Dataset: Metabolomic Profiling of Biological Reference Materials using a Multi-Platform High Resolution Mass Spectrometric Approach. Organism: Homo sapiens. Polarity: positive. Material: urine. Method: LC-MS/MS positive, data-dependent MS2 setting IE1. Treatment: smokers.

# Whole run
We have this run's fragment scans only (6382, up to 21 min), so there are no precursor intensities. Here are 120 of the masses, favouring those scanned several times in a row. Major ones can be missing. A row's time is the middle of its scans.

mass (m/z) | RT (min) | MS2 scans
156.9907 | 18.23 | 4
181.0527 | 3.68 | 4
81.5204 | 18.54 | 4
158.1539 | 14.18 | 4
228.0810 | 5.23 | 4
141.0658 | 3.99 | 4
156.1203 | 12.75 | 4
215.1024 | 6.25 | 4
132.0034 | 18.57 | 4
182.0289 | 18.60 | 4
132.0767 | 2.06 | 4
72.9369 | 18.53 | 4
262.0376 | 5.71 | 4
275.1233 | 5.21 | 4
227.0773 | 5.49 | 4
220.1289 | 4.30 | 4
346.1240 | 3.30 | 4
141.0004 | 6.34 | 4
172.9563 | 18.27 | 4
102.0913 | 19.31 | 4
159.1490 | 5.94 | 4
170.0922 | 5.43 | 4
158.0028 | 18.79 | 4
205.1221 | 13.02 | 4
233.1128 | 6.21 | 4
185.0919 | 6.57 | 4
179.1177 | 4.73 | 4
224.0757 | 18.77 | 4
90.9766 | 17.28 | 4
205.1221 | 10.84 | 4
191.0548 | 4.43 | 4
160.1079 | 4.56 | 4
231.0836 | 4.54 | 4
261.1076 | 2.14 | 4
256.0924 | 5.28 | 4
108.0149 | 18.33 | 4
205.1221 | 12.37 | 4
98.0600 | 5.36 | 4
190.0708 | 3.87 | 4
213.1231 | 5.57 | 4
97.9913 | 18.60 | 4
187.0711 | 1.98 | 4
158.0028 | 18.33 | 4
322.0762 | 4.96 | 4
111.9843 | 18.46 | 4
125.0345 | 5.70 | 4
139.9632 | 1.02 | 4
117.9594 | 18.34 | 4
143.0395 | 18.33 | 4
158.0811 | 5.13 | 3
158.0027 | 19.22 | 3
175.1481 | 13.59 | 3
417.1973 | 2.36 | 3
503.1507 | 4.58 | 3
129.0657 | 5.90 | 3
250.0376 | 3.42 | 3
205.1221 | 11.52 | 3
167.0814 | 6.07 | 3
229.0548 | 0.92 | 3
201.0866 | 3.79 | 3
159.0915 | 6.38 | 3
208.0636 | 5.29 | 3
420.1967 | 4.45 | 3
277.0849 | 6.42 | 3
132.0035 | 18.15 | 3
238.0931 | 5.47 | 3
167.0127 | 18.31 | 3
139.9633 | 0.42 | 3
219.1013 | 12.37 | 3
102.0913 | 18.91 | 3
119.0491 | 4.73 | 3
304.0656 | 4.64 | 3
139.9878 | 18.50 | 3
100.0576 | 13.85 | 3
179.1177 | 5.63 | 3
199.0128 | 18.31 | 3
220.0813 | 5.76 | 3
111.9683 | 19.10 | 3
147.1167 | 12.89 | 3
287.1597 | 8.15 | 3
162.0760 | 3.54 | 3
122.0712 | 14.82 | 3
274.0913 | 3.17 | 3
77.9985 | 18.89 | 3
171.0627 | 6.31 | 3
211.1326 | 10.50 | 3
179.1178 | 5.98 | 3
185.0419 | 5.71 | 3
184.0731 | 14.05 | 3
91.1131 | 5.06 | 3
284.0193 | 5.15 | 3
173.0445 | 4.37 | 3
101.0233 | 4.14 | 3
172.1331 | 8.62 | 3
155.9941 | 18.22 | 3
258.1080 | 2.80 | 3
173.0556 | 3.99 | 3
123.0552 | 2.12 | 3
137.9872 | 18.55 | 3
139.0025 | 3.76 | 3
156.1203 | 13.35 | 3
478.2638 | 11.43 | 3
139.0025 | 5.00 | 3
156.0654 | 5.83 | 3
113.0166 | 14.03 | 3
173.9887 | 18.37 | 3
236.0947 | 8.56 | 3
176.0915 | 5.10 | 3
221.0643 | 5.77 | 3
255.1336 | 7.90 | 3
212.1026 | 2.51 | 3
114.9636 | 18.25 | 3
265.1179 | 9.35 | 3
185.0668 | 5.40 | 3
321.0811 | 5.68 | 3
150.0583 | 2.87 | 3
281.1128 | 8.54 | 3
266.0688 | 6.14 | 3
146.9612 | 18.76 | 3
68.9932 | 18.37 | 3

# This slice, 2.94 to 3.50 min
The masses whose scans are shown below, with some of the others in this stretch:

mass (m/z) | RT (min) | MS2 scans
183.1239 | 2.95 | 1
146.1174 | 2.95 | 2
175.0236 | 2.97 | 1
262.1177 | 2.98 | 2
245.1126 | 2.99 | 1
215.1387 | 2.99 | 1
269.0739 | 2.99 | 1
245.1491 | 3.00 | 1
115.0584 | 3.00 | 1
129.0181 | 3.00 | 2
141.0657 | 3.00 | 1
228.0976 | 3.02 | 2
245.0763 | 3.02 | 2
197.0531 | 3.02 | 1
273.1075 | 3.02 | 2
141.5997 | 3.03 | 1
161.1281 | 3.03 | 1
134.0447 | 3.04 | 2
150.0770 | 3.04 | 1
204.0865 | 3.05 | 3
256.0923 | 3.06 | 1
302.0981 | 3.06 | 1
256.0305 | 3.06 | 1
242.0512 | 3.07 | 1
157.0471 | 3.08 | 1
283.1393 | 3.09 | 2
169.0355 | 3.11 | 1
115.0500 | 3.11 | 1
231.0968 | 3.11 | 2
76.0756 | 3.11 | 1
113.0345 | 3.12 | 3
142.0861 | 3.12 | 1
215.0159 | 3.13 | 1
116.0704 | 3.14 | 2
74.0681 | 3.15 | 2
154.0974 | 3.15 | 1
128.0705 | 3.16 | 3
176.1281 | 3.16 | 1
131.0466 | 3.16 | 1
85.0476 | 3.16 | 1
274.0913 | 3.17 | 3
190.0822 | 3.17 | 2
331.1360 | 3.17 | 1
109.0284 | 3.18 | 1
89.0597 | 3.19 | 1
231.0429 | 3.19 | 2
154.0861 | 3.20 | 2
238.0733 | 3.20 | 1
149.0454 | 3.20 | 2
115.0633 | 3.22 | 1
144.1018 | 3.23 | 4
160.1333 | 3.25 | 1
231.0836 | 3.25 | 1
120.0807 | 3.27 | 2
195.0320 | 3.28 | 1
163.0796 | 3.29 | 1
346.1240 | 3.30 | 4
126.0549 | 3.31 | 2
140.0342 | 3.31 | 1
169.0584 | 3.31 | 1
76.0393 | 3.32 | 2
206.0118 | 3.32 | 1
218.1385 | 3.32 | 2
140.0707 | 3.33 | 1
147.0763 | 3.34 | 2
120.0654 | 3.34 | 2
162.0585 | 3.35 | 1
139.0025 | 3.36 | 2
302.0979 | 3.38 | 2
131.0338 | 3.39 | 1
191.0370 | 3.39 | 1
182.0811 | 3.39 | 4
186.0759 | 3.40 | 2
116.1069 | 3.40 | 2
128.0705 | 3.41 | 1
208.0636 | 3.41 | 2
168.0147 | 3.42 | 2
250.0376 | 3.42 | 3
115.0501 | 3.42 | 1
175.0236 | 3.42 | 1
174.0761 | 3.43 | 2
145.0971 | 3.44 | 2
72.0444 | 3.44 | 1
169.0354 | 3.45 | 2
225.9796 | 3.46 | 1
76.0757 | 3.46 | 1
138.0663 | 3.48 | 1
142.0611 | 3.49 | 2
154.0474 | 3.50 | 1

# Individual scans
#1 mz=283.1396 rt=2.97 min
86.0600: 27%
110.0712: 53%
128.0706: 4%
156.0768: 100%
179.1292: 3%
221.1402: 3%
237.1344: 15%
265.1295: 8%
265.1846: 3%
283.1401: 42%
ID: Tentatively CC(=O)NCCCC(=O)NC(Cc1cnc[nH]1)C(=O)O (C12H18N4O4, [M+H]+).
Annotated peaks: 283.1401 C12H19N4O4+ (precursor) | 265.1295 C12H17N4O3+ (H2O lost) | 237.1344 C11H17N4O2+ (CH2O2 lost) | 156.0768 C6H10N3O2+ (C6H9NO2 lost) | 110.0712 C5H8N3+ (C7H11NO4 lost) | 86.0600 C4H8NO+ (C8H11N3O3 lost)
Candidates for C12H18N4O4 [M+H]+, with the chance of each: CC(=O)NCCCC(=O)NC(Cc1cnc[nH]1)C(=O)O (0.57) | not listed (0.43)

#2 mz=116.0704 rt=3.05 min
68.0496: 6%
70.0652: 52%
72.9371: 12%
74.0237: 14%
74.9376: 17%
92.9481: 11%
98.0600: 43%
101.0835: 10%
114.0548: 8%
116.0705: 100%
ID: Composition C5H10NO2+; not identified further. May be an in-source fragment.
Annotated peaks: 116.0705 C5H10NO2+ (precursor) | 98.0600 C5H8NO+ (H2O lost) | 74.0237 C2H4NO2+ (C3H6 lost) | 70.0652 C4H8N+ (CH2O2 lost) | 68.0496 C4H6N+ (CH4O2 lost)

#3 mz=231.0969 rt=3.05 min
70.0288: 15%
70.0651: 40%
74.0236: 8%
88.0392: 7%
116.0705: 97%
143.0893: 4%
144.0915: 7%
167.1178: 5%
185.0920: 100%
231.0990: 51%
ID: Likely formula C9H14N2O5 ([M+H]+, ion C9H15N2O5+).
Annotated peaks: 231.0990 C9H15N2O5+ (precursor) | 185.0920 C8H13N2O3+ (CH2O2 lost) | 116.0705 C5H10NO2+ (C4H5NO3 lost) | 88.0392 C3H6NO2+ (C6H9NO3 lost) | 74.0236 C2H4NO2+ (C7H11NO3 lost) | 70.0651 C4H8N+ (C5H7NO5 lost) | 70.0288 C3H4NO+ (C6H11NO4 lost)
Candidates for C9H14N2O5 [M+H]+, with the chance of each: Aspartyl-proline, NC(CC(=O)O)C(=O)N1CCCC1C(=O)O (0.16) | NC(CC(=O)N1CCCC1C(=O)O)C(=O)O (in silico) (0.11) | not listed (0.73)

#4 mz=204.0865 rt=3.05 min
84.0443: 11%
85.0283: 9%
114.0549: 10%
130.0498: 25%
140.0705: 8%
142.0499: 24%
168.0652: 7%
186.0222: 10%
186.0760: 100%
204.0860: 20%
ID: Composition C8H14NO5+; not identified further.
Annotated peaks: 204.0860 C8H14NO5+ (precursor) | 186.0760 C8H12NO4+ (H2O lost) | 168.0652 C8H10NO3+ (2 H2O lost) | 142.0499 C6H8NO3+ (C2H6O2 lost) | 140.0705 C7H10NO2+ (CH2O2 + H2O lost) | 130.0498 C5H8NO3+ (C3H6O2 lost) | 114.0549 C5H8NO2+ (C3H6O3 lost) | 85.0283 C4H5O2+ (C4H9NO3 lost) | 84.0443 C4H6NO+ (C4H8O4 lost)

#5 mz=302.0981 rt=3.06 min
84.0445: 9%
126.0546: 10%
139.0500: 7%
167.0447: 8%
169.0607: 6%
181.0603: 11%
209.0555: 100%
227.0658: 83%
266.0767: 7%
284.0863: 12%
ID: Composition C11H16N3O7+; not identified further.
Annotated peaks: 266.0767 C11H12N3O5+ (2 H2O lost) | 227.0658 C9H11N2O5+ (C2H5NO2 lost) | 209.0555 C9H9N2O4+ (C2H7NO3 lost) | 181.0603 C8H9N2O3+ (C3H7NO4 lost) | 169.0607 C7H9N2O3+ (C4H7NO4 lost) | 167.0447 C7H7N2O3+ (C4H9NO4 lost) | 139.0500 C6H7N2O2+ (C5H9NO5 lost) | 126.0546 C6H8NO2+ (C5H8N2O5 lost) | 84.0445 C4H6NO+

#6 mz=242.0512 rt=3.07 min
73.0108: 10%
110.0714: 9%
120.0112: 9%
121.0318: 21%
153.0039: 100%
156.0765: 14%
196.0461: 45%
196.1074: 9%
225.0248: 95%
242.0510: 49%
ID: Likely formula C7H15NO4S2 ([M+H]+, ion C7H16NO4S2+).
Annotated peaks: 242.0510 C7H16NO4S2+ (precursor) | 225.0248 C7H13O4S2+ (NH3 lost) | 196.0461 C6H14NO2S2+ (CH2O2 lost) | 153.0039 C4H9O2S2+ (C3H7NO2 lost) | 121.0318 C4H9O2S+ (C3H7NO2S lost) | 120.0112 C3H6NO2S+ (C4H10O2S lost) | 73.0108 C3H5S+ (C4H11NO4S lost)
Candidates for C7H15NO4S2 [M+H]+, with the chance of each: 2-amino-3-(3-methylsulfonylpropylsulfanyl)propanoic acid, CS(=O)(=O)CCCSCC(N)C(=O)O (in silico) (0.13) | not listed (0.87)

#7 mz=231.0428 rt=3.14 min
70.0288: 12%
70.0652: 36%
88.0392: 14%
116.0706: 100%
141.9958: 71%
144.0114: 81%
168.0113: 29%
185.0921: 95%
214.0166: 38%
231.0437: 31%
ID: Likely formula C8H10N2O4S ([M+H]+, ion C8H11N2O4S+). Class: Carboxylic acids and derivatives.
Annotated peaks: 231.0437 C8H11N2O4S+ (precursor) | 214.0166 C8H8NO4S+ (NH3 lost) | 168.0113 C7H6NO2S+ (CH5NO2 lost) | 144.0114 C5H6NO2S+ (C3H5NO2 lost) | 141.9958 C5H4NO2S+ (C3H7NO2 lost) | 116.0706 C5H10NO2+ (C3HNO2S lost) | 88.0392 C3H6NO2+ (C5H5NO2S lost) | 70.0652 C4H8N+ (C4H3NO4S lost) | 70.0288 C3H4NO+ (C5H7NO3S lost)

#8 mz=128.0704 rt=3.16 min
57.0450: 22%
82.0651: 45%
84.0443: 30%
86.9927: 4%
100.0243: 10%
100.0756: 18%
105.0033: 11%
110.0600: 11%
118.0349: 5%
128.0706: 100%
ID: Composition C6H10NO2+; not identified further.
Annotated peaks: 128.0706 C6H10NO2+ (precursor) | 110.0600 C6H8NO+ (H2O lost) | 100.0756 C5H10NO+ (CO lost) | 84.0443 C4H6NO+ (C2H4O lost) | 82.0651 C5H8N+ (CH2O2 lost)

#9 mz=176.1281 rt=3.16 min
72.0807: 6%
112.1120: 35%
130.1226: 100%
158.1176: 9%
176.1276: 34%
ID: Likely formula C8H17NO3 ([M+H]+, ion C8H18NO3+).
Annotated peaks: 176.1276 C8H18NO3+ (precursor) | 158.1176 C8H16NO2+ (H2O lost) | 130.1226 C7H16NO+ (CH2O2 lost) | 112.1120 C7H14N+ (CH2O2 + H2O lost) | 72.0807 C4H10N+ (C4H8O3 lost)
Candidates for C8H17NO3 [M+H]+, with the chance of each: 2-(1-hydroxypropan-2-ylamino)-3-methylbutanoic acid, CC(CO)NC(C(=O)O)C(C)C (0.29) | not listed (0.71)

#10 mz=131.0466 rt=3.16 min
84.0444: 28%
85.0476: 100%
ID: Ion formula probably C7H8NaO+. Another ion of the same compound would help confirm this. Much of the strong signal is not assigned to this ion.

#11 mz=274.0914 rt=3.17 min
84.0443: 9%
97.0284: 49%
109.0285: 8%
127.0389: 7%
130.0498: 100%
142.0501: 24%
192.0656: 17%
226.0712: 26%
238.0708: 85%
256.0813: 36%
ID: Composition C11H16NO7+; not identified further.
Annotated peaks: 256.0813 C11H14NO6+ (H2O lost) | 238.0708 C11H12NO5+ (2 H2O lost) | 226.0712 C10H12NO5+ (CH4O2 lost) | 192.0656 C10H10NO3+ | 142.0501 C6H8NO3+ (C5H8O4 lost) | 130.0498 C5H8NO3+ (C6H8O4 lost) | 127.0389 C6H7O3+ (C5H9NO4 lost) | 109.0285 C6H5O2+ (C5H11NO5 lost) | 97.0284 C5H5O2+ (C6H11NO5 lost) | 84.0443 C4H6NO+ (C7H10O6 lost)
Candidates for C11H17NO8 [M+H-H2O]+, with the chance of each: N-Fructosyl pyroglutamate, O=C(O)C1CCC(=O)N1CC1(O)OC(CO)C(O)C1O (0.12) | O=C(O)C1CCC(=O)N1CC1(O)OCC(O)C(O)C1O (0.07) | O=C(CN1C(=O)CCC1C(=O)O)C(O)C(O)C(O)CO (0.04) | not listed (0.77)

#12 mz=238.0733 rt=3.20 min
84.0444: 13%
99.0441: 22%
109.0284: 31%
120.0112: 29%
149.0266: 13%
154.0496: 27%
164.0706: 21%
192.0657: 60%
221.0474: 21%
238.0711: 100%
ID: Composition C11H12NO5+; not identified further.
Annotated peaks: 238.0711 C11H12NO5+ (precursor) | 192.0657 C10H10NO3+ (CH2O2 lost) | 164.0706 C9H10NO2+ (C2H2O3 lost) | 154.0496 C7H8NO3+ (C4H4O2 lost) | 109.0284 C6H5O2+ (C5H7NO3 lost) | 99.0441 C5H7O2+ (C6H5NO3 lost) | 84.0444 C4H6NO+ (C7H6O4 lost)

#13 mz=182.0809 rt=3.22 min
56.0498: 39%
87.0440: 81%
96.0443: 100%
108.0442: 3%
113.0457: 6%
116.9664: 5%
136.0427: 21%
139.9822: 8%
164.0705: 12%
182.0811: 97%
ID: Composition C9H12NO3+; not identified further.
Annotated peaks: 182.0811 C9H12NO3+ (precursor) | 164.0705 C9H10NO2+ (H2O lost) | 96.0443 C5H6NO+ (C4H6O2 lost) | 87.0440 C4H7O2+ (C5H5NO lost) | 56.0498 C3H6N+ (C6H6O3 lost)
Candidates for C9H11NO3 [M+H]+, with the chance of each: 4-(4-oxo-1-pyridinyl)butanoic acid, O=C(O)CCCn1ccc(=O)cc1 (0.37) | O=C([O-])CCC[n+]1cccc(O)c1 (in silico) (0.03) | not listed (0.60)

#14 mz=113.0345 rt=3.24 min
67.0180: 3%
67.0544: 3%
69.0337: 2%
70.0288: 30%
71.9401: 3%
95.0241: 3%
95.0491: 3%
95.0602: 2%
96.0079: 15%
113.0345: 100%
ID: Tentative: Uracil (C4H4N2O2, [M+H]+), O=c1cc[nH]c(=O)[nH]1, or a close isomer.
Annotated peaks: 113.0345 C4H5N2O2+ (precursor) | 96.0079 C4H2NO2+ (NH3 lost) | 95.0241 C4H3N2O+ (H2O lost) | 70.0288 C3H4NO+ (HNCO lost)

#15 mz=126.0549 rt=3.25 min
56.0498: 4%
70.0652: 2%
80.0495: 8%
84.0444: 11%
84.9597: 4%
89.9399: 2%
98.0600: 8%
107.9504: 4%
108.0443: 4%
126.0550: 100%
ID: Composition C6H8NO2+; not identified further. May be an in-source fragment.
Annotated peaks: 126.0550 C6H8NO2+ (precursor) | 108.0443 C6H6NO+ (H2O lost) | 98.0600 C5H8NO+ (CO lost) | 84.0444 C4H6NO+ (C2H2O lost) | 80.0495 C5H6N+ (CH2O2 lost) | 70.0652 C4H8N+ (C2O2 lost) | 56.0498 C3H6N+ (C3H2O2 lost)

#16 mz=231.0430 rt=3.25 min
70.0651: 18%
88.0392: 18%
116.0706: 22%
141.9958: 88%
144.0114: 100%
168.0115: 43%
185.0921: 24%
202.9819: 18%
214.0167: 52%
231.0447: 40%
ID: Likely formula C8H10N2O4S ([M+H]+, ion C8H11N2O4S+).
Annotated peaks: 231.0447 C8H11N2O4S+ (precursor) | 214.0167 C8H8NO4S+ (NH3 lost) | 168.0115 C7H6NO2S+ (CH5NO2 lost) | 144.0114 C5H6NO2S+ (C3H5NO2 lost) | 141.9958 C5H4NO2S+ (C3H7NO2 lost) | 116.0706 C5H10NO2+ (C3HNO2S lost) | 88.0392 C3H6NO2+ (C5H5NO2S lost) | 70.0651 C4H8N+ (C4H3NO4S lost)

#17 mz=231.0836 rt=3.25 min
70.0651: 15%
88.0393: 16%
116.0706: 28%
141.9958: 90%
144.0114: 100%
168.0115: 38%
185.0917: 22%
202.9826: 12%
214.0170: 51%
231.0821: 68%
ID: Low-mass fragments fit 88.0393 C3H6NO2+, 70.0651 C4H8N+.

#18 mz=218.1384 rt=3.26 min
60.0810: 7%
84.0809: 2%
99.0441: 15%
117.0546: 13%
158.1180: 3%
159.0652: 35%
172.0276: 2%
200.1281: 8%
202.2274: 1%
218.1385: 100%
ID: Composition C10H20NO4+; not identified further.
Annotated peaks: 218.1385 C10H20NO4+ (precursor) | 200.1281 C10H18NO3+ (H2O lost) | 159.0652 C7H11O4+ (C3H9N lost) | 158.1180 C8H16NO2+ (C2H4O2 lost) | 117.0546 C5H9O3+ (C5H11NO lost) | 99.0441 C5H7O2+ (C5H13NO2 lost) | 84.0809 C5H10N+ (C5H10O4 lost) | 60.0810 C3H10N+ (C7H10O4 lost)

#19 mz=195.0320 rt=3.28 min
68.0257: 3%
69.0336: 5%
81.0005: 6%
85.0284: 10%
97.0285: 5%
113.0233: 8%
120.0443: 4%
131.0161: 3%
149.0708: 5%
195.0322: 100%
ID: Ion formula probably C6H11O5S+.
Annotated peaks: 195.0322 C6H11O5S+ (precursor) | 131.0161 C5H7O2S+ (CH2O2 + H2O lost) | 113.0233 C5H5O3+ | 97.0285 C5H5O2+ | 85.0284 C4H5O2+ (C2H6O3S lost) | 81.0005 CH5O2S+ (C5H6O3 lost) | 69.0336 C4H5O+ (C2H6O4S lost)

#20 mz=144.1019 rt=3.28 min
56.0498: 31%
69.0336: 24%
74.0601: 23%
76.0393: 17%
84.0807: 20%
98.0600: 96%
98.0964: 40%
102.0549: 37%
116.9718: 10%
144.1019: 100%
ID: Composition C7H14NO2+; not identified further.
Annotated peaks: 144.1019 C7H14NO2+ (precursor) | 102.0549 C4H8NO2+ (C3H6 lost) | 98.0964 C6H12N+ (CH2O2 lost) | 98.0600 C5H8NO+ (C2H6O lost) | 84.0807 C5H10N+ (C2H4O2 lost) | 76.0393 C2H6NO2+ (C5H8 lost) | 74.0601 C3H8NO+ (C4H6O lost) | 69.0336 C4H5O+ (C3H9NO lost) | 56.0498 C3H6N+ (C4H8O2 lost)

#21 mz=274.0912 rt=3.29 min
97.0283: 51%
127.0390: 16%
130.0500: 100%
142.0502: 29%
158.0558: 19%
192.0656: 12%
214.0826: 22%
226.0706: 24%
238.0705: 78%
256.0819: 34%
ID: Composition C11H16NO7+; not identified further.
Annotated peaks: 256.0819 C11H14NO6+ (H2O lost) | 238.0705 C11H12NO5+ (2 H2O lost) | 226.0706 C10H12NO5+ (CH4O2 lost) | 214.0826 C10H14O5+• | 192.0656 C10H10NO3+ | 142.0502 C6H8NO3+ (C5H8O4 lost) | 130.0500 C5H8NO3+ (C6H8O4 lost) | 127.0390 C6H7O3+ (C5H9NO4 lost) | 97.0283 C5H5O2+ (C6H11NO5 lost)
Candidates for C11H17NO8 [M+H-H2O]+, with the chance of each: N-Fructosyl pyroglutamate, O=C(O)C1CCC(=O)N1CC1(O)OC(CO)C(O)C1O (0.12) | O=C(O)C1CCC(=O)N1CC1(O)OCC(O)C(O)C1O (0.07) | O=C(CN1C(=O)CCC1C(=O)O)C(O)C(O)C(O)CO (0.04) | not listed (0.77)

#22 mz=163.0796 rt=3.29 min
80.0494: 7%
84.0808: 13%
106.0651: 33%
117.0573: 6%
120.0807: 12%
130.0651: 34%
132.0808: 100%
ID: Not annotated.

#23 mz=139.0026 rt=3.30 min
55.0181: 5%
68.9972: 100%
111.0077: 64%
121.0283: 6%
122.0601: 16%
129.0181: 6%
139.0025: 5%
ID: Composition C6H3O4+; not identified further.
Annotated peaks: 139.0025 C6H3O4+ (precursor) | 111.0077 C5H3O3+ (CO lost) | 68.9972 C3HO2+ (C3H2O2 lost) | 55.0181 C3H3O+ (C3O3 lost)
Candidates for C6H4O5 [M+H-H2O]+, with the chance of each: 2-hydroxy-6-oxopyran-4-carboxylic acid, O=C(O)c1cc(O)oc(=O)c1 (0.05) | 4-hydroxy-6-oxopyran-3-carboxylic acid, O=C(O)c1coc(=O)cc1O (0.05) | 4-hydroxy-6-oxopyran-2-carboxylic acid, O=C(O)c1cc(O)cc(=O)o1 (0.04) | not listed (0.86)

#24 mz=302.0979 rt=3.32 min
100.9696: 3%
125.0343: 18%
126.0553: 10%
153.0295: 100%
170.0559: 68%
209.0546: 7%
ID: Likely formula C11H15N3O7 ([M+H]+, ion C11H16N3O7+).
Annotated peaks: 209.0546 C9H9N2O4+ (C2H7NO3 lost) | 170.0559 C6H8N3O3+ (C5H8O4 lost) | 153.0295 C6H5N2O3+ (C5H11NO4 lost) | 126.0553 C6H8NO2+ (C5H8N2O5 lost) | 125.0343 C5H5N2O2+ (C6H11NO5 lost)
Candidates for C11H15N3O7 [M+H]+, with the chance of each: 5-Carbamoylmethyl uridine, NC(=O)Cc1cn(C2OC(CO)C(O)C2O)c(=O)[nH]c1=O (0.50) | not listed (0.50)

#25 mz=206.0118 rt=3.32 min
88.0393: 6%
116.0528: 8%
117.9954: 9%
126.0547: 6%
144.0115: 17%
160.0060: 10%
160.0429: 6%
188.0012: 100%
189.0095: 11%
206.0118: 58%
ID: Likely formula C6H7NO5S ([M+H]+, ion C6H8NO5S+).
Annotated peaks: 206.0118 C6H8NO5S+ (precursor) | 189.0095 C6H7NO4S+• | 188.0012 C6H6NO4S+ (H2O lost) | 160.0060 C5H6NO3S+ (CH2O2 lost) | 144.0115 C5H6NO2S+ (CH2O3 lost) | 126.0547 C6H8NO2+ (SO3 lost) | 117.9954 C3H4NO2S+ (C3H4O3 lost) | 88.0393 C3H6NO2+ (C3H2O3S lost)
Candidates for C6H7NO5S [M+H]+, with the chance of each: O=C(O)C1=NC(C(=O)O)CS(=O)C1 (in silico) (0.20) | not listed (0.80)

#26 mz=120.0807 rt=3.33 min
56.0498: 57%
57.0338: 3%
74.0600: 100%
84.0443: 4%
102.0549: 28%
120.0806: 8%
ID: Composition C8H10N+; not identified further. Much of the strong signal is not assigned to this ion.

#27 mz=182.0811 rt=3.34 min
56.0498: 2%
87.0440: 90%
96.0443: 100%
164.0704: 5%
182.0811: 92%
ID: Composition C9H12NO3+; not identified further.
Annotated peaks: 182.0811 C9H12NO3+ (precursor) | 164.0704 C9H10NO2+ (H2O lost) | 96.0443 C5H6NO+ (C4H6O2 lost) | 87.0440 C4H7O2+ (C5H5NO lost)
Candidates for C9H11NO3 [M+H]+, with the chance of each: 4-(4-oxo-1-pyridinyl)butanoic acid, O=C(O)CCCn1ccc(=O)cc1 (0.37) | O=C([O-])CCC[n+]1cccc(O)c1 (in silico) (0.03) | not listed (0.60)

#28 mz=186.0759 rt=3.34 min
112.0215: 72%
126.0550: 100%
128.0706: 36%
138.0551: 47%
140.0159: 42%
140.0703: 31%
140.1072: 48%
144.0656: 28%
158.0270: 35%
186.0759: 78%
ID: Composition C8H12NO4+; not identified further.
Annotated peaks: 186.0759 C8H12NO4+ (precursor) | 144.0656 C6H10NO3+ (C2H2O lost) | 140.0703 C7H10NO2+ (CH2O2 lost) | 138.0551 C7H8NO2+ (CH4O2 lost) | 128.0706 C6H10NO2+ (C2H2O2 lost) | 126.0550 C6H8NO2+ (C2H4O2 lost)

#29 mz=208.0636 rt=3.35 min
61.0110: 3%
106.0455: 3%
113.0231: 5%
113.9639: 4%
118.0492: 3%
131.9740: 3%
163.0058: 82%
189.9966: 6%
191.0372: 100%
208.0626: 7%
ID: Composition C7H14NO4S+; not identified further. Another ion of the same compound would help confirm this.
Annotated peaks: 208.0626 C7H14NO4S+ (precursor) | 191.0372 C7H11O4S+ (NH3 lost) | 163.0058 C5H7O4S+ (C2H7N lost) | 113.0231 C5H5O3+

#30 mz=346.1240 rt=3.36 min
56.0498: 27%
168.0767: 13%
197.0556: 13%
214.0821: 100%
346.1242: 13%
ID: Tentatively 3-(3-amino-3-carboxypropyl)uridine, NC(CCn1c(=O)ccn(C2OC(CO)C(O)C2O)c1=O)C(=O)O (C13H19N3O8, [M+H]+).
Annotated peaks: 346.1242 C13H20N3O8+ (precursor) | 214.0821 C8H12N3O4+ (C5H8O4 lost) | 197.0556 C8H9N2O4+ (C5H11NO4 lost) | 168.0767 C7H10N3O2+ (C6H10O6 lost) | 56.0498 C3H6N+
Candidates for C13H19N3O8 [M+H]+, with the chance of each: 3-(3-amino-3-carboxypropyl)uridine, NC(CCn1c(=O)ccn(C2OC(CO)C(O)C2O)c1=O)C(=O)O (0.66) | not listed (0.34)

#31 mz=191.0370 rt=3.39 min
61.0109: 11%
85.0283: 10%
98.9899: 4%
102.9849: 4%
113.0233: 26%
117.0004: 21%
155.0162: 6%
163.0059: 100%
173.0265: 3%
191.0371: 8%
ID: Composition C7H11O4S+; not identified further.
Annotated peaks: 191.0371 C7H11O4S+ (precursor) | 163.0059 C5H7O4S+ (C2H4 lost) | 155.0162 C7H7O2S+ (2 H2O lost) | 117.0004 C4H5O2S+ (C3H6O2 lost) | 113.0233 C5H5O3+ (C2H6OS lost) | 98.9899 C4H3OS+ (C3H8O3 lost) | 85.0283 C4H5O2+ (C3H6O2S lost) | 61.0109 C2H5S+ (C5H6O4 lost)

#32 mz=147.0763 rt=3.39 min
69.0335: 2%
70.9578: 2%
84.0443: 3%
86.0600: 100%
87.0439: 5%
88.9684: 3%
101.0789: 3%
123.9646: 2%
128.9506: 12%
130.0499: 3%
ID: Likely formula C5H10N2O3 ([M+H]+, ion C5H11N2O3+).
Annotated peaks: 87.0439 C4H7O2+ (CH4N2O lost) | 86.0600 C4H8NO+ (CH3NO2 lost)

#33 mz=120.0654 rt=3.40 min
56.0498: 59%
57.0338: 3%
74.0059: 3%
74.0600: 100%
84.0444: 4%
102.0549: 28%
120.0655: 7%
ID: Composition C4H10NO3+; not identified further.
Annotated peaks: 120.0655 C4H10NO3+ (precursor) | 102.0549 C4H8NO2+ (H2O lost) | 84.0444 C4H6NO+ (2 H2O lost) | 74.0600 C3H8NO+ (CH2O2 lost) | 56.0498 C3H6N+ (CH2O2 + H2O lost)

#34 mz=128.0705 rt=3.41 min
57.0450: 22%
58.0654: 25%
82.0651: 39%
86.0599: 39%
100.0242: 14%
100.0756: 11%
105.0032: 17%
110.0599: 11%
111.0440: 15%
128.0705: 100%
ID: Composition C6H10NO2+; not identified further.
Annotated peaks: 128.0705 C6H10NO2+ (precursor) | 111.0440 C6H7O2+ (NH3 lost) | 110.0599 C6H8NO+ (H2O lost) | 100.0756 C5H10NO+ (CO lost) | 86.0599 C4H8NO+ (C2H2O lost) | 82.0651 C5H8N+ (CH2O2 lost) | 58.0654 C3H8N+ (C3H2O2 lost)

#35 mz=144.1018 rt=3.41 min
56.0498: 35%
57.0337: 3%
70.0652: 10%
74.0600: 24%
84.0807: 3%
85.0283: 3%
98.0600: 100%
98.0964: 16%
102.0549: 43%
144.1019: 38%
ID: Composition C7H14NO2+; not identified further.
Annotated peaks: 144.1019 C7H14NO2+ (precursor) | 102.0549 C4H8NO2+ (C3H6 lost) | 98.0964 C6H12N+ (CH2O2 lost) | 98.0600 C5H8NO+ (C2H6O lost) | 74.0600 C3H8NO+ (C4H6O lost) | 70.0652 C4H8N+ (C3H6O2 lost) | 56.0498 C3H6N+ (C4H8O2 lost)

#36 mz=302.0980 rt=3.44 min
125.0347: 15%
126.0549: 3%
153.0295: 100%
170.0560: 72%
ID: Likely formula C11H15N3O7 ([M+H]+, ion C11H16N3O7+).
Annotated peaks: 170.0560 C6H8N3O3+ (C5H8O4 lost) | 153.0295 C6H5N2O3+ (C5H11NO4 lost) | 125.0347 C5H5N2O2+ (C6H11NO5 lost)
Candidates for C11H15N3O7 [M+H]+, with the chance of each: 5-Carbamoylmethyl uridine, NC(=O)Cc1cn(C2OC(CO)C(O)C2O)c(=O)[nH]c1=O (0.50) | not listed (0.50)

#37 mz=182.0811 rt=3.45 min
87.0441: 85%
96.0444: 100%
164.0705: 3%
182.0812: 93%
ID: Composition C9H12NO3+; not identified further.
Annotated peaks: 182.0812 C9H12NO3+ (precursor) | 96.0444 C5H6NO+ (C4H6O2 lost) | 87.0441 C4H7O2+ (C5H5NO lost)
Candidates for C9H11NO3 [M+H]+, with the chance of each: 4-(4-oxo-1-pyridinyl)butanoic acid, O=C(O)CCCn1ccc(=O)cc1 (0.37) | O=C([O-])CCC[n+]1cccc(O)c1 (in silico) (0.03) | not listed (0.60)

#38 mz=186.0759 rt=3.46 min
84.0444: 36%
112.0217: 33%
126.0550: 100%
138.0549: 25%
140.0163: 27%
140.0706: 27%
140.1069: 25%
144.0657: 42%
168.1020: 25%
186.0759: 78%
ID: Composition C8H12NO4+; not identified further.
Annotated peaks: 186.0759 C8H12NO4+ (precursor) | 144.0657 C6H10NO3+ (C2H2O lost) | 140.0706 C7H10NO2+ (CH2O2 lost) | 138.0549 C7H8NO2+ (CH4O2 lost) | 126.0550 C6H8NO2+ (C2H4O2 lost) | 84.0444 C4H6NO+ (C4H6O3 lost)

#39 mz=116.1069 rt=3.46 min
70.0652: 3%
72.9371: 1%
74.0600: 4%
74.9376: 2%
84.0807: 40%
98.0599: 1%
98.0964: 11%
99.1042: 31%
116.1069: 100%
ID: Composition C6H14NO+; not identified further.
Annotated peaks: 116.1069 C6H14NO+ (precursor) | 98.0964 C6H12N+ (H2O lost) | 84.0807 C5H10N+ (CH4O lost) | 74.0600 C3H8NO+ (C3H6 lost) | 70.0652 C4H8N+ (C2H6O lost)

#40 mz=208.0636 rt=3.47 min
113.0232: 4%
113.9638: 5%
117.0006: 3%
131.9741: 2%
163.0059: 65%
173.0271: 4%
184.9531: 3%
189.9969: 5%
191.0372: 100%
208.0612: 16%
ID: Ion formula probably C7H14NO4S+. Another ion of the same compound would help confirm this.
Annotated peaks: 191.0372 C7H11O4S+ (NH3 lost) | 173.0271 C7H9O3S+ (H2O + NH3 lost) | 163.0059 C5H7O4S+ (C2H7N lost) | 113.0232 C5H5O3+

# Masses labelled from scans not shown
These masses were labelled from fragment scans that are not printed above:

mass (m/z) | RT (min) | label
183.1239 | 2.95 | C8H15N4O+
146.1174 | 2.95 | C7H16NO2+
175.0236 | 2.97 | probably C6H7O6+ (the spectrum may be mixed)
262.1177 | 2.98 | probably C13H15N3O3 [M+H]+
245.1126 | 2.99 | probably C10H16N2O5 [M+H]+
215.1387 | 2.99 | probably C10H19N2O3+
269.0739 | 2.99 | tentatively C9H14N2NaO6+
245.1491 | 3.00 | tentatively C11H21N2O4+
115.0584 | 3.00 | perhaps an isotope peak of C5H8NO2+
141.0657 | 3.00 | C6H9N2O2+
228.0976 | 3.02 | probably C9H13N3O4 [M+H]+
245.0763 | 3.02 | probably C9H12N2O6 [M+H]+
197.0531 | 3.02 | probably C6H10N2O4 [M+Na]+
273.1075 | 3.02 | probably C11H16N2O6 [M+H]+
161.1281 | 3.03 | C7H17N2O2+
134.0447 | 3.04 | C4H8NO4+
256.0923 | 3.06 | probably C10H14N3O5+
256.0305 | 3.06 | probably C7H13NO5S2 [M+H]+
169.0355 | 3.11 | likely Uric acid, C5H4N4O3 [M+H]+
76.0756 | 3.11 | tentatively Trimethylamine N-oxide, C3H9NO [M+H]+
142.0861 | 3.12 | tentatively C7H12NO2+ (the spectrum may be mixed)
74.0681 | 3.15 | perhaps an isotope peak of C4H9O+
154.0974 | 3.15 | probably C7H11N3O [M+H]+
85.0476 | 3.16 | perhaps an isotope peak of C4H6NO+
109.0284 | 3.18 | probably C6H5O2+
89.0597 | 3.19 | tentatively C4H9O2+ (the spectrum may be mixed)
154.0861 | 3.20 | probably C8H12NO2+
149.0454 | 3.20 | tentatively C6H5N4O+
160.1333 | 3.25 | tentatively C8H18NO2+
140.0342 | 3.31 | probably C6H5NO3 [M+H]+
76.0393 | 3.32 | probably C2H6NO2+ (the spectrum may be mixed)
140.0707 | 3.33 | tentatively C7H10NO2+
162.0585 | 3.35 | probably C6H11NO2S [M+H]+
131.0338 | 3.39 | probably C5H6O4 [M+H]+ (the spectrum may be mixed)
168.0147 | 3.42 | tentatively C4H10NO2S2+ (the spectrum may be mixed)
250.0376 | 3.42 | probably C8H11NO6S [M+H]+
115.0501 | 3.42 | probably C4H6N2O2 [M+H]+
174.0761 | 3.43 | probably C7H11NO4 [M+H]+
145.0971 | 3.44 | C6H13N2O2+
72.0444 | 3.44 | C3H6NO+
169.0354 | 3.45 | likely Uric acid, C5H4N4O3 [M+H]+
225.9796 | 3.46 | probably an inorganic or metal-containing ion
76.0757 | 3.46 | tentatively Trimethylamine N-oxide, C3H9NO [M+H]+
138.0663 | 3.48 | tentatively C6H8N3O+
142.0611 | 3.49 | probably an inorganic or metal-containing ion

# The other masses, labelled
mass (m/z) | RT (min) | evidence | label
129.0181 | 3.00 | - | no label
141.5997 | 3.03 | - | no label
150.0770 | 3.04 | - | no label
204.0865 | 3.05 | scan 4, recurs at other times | C8H14NO5+ (perhaps background, or a peak's tail)
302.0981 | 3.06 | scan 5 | C11H16N3O7+
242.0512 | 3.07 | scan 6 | probably C7H15NO4S2 [M+H]+
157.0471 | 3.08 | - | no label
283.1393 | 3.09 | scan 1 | tentatively CC(=O)NCCCC(=O)NC(Cc1cnc[nH]1)C(=O)O, C12H18N4O4 [M+H]+
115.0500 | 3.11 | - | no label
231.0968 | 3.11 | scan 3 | probably C9H14N2O5 [M+H]+
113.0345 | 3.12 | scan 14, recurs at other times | tentatively Uracil or an isomer, C4H4N2O2 [M+H]+ (perhaps background, or a peak's tail)
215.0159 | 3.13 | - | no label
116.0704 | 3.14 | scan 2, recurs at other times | C5H10NO2+ (perhaps background, or a peak's tail)
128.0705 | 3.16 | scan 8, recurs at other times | C6H10NO2+ (perhaps background, or a peak's tail)
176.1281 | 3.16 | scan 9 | probably C8H17NO3 [M+H]+
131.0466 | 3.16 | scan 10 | tentatively C7H8NaO+ (the spectrum may be mixed)
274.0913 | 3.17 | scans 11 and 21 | C11H16NO7+
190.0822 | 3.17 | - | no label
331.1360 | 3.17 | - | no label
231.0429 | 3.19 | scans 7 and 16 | probably C8H10N2O4S [M+H]+
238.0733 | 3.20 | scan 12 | C11H12NO5+
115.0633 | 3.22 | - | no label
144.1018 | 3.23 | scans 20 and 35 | C7H14NO2+
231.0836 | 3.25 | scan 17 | no label
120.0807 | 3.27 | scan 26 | probably C8H10N+ (the spectrum may be mixed)
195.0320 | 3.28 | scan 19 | tentatively C6H11O5S+
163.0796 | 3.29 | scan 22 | no label
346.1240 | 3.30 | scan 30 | tentatively 3-(3-amino-3-carboxypropyl)uridine, C13H19N3O8 [M+H]+
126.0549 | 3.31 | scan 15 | C6H8NO2+
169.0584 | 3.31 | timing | probably [M+Na]+ of the molecule that gives 147.0763 (C5H10N2O3)
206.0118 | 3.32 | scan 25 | probably C6H7NO5S [M+H]+
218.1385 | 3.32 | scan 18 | C10H20NO4+
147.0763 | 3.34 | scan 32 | probably C5H10N2O3 [M+H]+
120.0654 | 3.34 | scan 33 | C4H10NO3+
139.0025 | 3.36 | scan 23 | C6H3O4+
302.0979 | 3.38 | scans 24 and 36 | probably C11H15N3O7 [M+H]+
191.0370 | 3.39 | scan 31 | C7H11O4S+
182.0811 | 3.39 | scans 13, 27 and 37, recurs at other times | C9H12NO3+ (perhaps background, or a peak's tail)
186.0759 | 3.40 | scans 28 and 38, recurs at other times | C8H12NO4+ (perhaps background, or a peak's tail)
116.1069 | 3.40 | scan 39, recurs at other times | C6H14NO+ (perhaps background, or a peak's tail)
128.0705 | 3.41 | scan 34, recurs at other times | C6H10NO2+ (perhaps background, or a peak's tail)
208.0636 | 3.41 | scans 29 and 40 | probably C7H14NO4S+
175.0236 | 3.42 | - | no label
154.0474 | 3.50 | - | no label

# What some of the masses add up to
- At 3.34 min, 2 masses probably come from one molecule, C5H10N2O3: 147.0763 [M+H]+ and 169.0584 [M+Na]+.